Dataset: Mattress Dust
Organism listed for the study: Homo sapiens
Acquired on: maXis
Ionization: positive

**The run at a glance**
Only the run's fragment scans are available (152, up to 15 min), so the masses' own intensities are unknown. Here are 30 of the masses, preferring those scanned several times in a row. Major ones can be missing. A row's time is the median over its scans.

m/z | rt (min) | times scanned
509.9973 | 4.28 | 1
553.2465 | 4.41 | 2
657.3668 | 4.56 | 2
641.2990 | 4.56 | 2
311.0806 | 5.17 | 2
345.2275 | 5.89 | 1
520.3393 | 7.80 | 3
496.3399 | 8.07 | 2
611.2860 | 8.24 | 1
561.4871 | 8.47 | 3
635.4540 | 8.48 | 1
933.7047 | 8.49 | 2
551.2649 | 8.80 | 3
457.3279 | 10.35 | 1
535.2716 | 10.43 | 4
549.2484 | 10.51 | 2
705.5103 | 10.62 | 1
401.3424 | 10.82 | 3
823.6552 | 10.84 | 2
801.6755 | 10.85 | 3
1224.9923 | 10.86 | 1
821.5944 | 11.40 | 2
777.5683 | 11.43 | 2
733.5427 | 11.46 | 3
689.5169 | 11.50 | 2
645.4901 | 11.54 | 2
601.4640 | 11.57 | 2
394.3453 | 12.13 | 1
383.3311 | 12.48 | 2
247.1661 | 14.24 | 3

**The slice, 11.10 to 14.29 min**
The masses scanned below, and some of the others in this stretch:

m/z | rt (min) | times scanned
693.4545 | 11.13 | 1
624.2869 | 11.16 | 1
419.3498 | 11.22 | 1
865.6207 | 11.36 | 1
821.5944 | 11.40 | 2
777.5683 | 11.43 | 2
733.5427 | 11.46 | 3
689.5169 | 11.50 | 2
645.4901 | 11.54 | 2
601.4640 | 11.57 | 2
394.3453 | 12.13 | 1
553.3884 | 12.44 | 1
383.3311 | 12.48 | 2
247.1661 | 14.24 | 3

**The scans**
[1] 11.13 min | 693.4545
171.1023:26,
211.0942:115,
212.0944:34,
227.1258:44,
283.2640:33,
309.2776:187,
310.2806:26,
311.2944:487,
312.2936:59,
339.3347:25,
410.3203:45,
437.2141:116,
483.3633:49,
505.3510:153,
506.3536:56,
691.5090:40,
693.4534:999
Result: Ion formula probably C37H66NaO10+.
Peaks: 693.4534: C37H66NaO10+ (precursor) | 437.2141: C21H34NaO8+ | 311.2944: C20H39O2+ | 283.2640: C18H35O2+ | 171.1023: C9H15O3+

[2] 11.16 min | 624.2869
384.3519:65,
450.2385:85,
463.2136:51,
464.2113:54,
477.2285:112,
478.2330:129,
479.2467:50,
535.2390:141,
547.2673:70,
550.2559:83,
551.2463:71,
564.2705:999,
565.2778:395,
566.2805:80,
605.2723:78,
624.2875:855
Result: Neutral losses: C2H4O2 to 564.2705, C6H10O4 to 478.2330. No confident formula. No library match.

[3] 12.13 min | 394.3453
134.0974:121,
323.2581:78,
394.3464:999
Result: Tentatively DODPA, CC(C)(C)CC(C)(C)c1ccc(Nc2ccc(C(C)(C)CC(C)(C)C)cc2)cc1 (C28H43N, [M+H]+). Likely class: Benzene and substituted derivatives.
Peaks: 394.3464: C28H44N+ (precursor) | 134.0974: C9H12N+
Ranked candidates for C28H43N [M+H]+: DODPA, CC(C)(C)CC(C)(C)c1ccc(Nc2ccc(C(C)(C)CC(C)(C)C)cc2)cc1: 0.53 | CCCCCC(C)(C)c1ccc(Nc2ccc(C(C)(C)CCCCC)cc2)cc1: 0.08 | CCC(C)(C)C(C)(C)c1ccc(Nc2ccc(C(C)(C)C(C)(C)CC)cc2)cc1: 0.06 | not listed: 0.33

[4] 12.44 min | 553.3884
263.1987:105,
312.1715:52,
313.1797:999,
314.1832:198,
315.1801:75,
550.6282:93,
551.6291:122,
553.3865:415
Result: Likely formula C30H58O5S ([M+Na]+, ion C30H58NaO5S+).
Ranked candidates for C30H58O5S [M+Na]+: Didodecyl 3,3'-sulphinylbispropionate, CCCCCCCCCCCCOC(=O)CC[S+]([O-])CCC(=O)OCCCCCCCCCCCC: 0.37 | not listed: 0.63

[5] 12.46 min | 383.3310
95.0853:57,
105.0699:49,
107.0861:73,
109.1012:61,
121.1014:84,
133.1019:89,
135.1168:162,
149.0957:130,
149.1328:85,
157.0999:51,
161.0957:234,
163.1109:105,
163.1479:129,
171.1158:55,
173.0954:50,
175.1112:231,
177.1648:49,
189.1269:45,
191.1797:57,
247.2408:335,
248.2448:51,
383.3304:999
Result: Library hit: CC(C)CCCC(C)C1CCC2C3=CC=C4CC(=O)CCC4(C)C3CCC21C; C27H42O; [M+H]+. Regioisomers cannot be ruled out by MS2.
Peaks: 383.3304: C27H43O+ (precursor) | 247.2408: C18H31+ | 191.1797: C14H23+ | 189.1269: C13H17O+ | 177.1648: C13H21+ | 175.1112: C12H15O+ | 173.0954: C12H13O+ | 171.1158: C13H15+ | 163.1479: C12H19+ | 163.1109: C11H15O+ | 161.0957: C11H13O+ | 157.0999: C12H13+ | 149.1328: C11H17+ | 149.0957: C10H13O+ | 135.1168: C10H15+ | 133.1019: C10H13+ | 121.1014: C9H13+ | 109.1012: C8H13+ | 107.0861: C8H11+ | 105.0699: C8H9+ | 95.0853: C7H11+

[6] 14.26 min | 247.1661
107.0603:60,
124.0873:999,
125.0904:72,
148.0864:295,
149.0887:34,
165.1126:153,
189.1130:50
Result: Ion formula probably C12H19N6+.
Peaks: 189.1130: C10H13N4+ (loss of C2H6N2) | 165.1126: C8H13N4+ (loss of C4H6N2) | 148.0864: C8H10N3+ (loss of C4H9N3) | 124.0873: C6H10N3+ | 107.0603: C6H7N2+

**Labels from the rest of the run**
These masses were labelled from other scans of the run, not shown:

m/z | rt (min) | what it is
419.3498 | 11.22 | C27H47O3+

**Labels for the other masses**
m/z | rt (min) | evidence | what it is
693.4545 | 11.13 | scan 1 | tentatively C37H66NaO10+
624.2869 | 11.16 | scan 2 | unknown
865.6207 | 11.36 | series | probably a PEG-type polymer or detergent, in a series 44.026 Da apart in neutral mass
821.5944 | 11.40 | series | probably a PEG-type polymer or detergent, in a series 44.026 Da apart in neutral mass
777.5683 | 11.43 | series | probably a PEG-type polymer or detergent, in a series 44.026 Da apart in neutral mass
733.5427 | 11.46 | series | probably a PEG-type polymer or detergent, in a series 44.026 Da apart in neutral mass
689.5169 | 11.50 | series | probably a PEG-type polymer or detergent, in a series 44.026 Da apart in neutral mass
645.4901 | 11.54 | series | probably a PEG-type polymer or detergent, in a series 44.026 Da apart in neutral mass
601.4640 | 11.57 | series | probably a PEG-type polymer or detergent, in a series 44.026 Da apart in neutral mass
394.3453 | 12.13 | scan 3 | tentatively DODPA, C28H43N [M+H]+, usually a lab contaminant
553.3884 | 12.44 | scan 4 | probably C30H58O5S [M+Na]+
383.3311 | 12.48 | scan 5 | putatively CC(C)CCCC(C)C1CCC2C3=CC=C4CC(=O)CCC4(C)C3CCC21C, C27H42O [M+H]+
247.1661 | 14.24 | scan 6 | tentatively C12H19N6+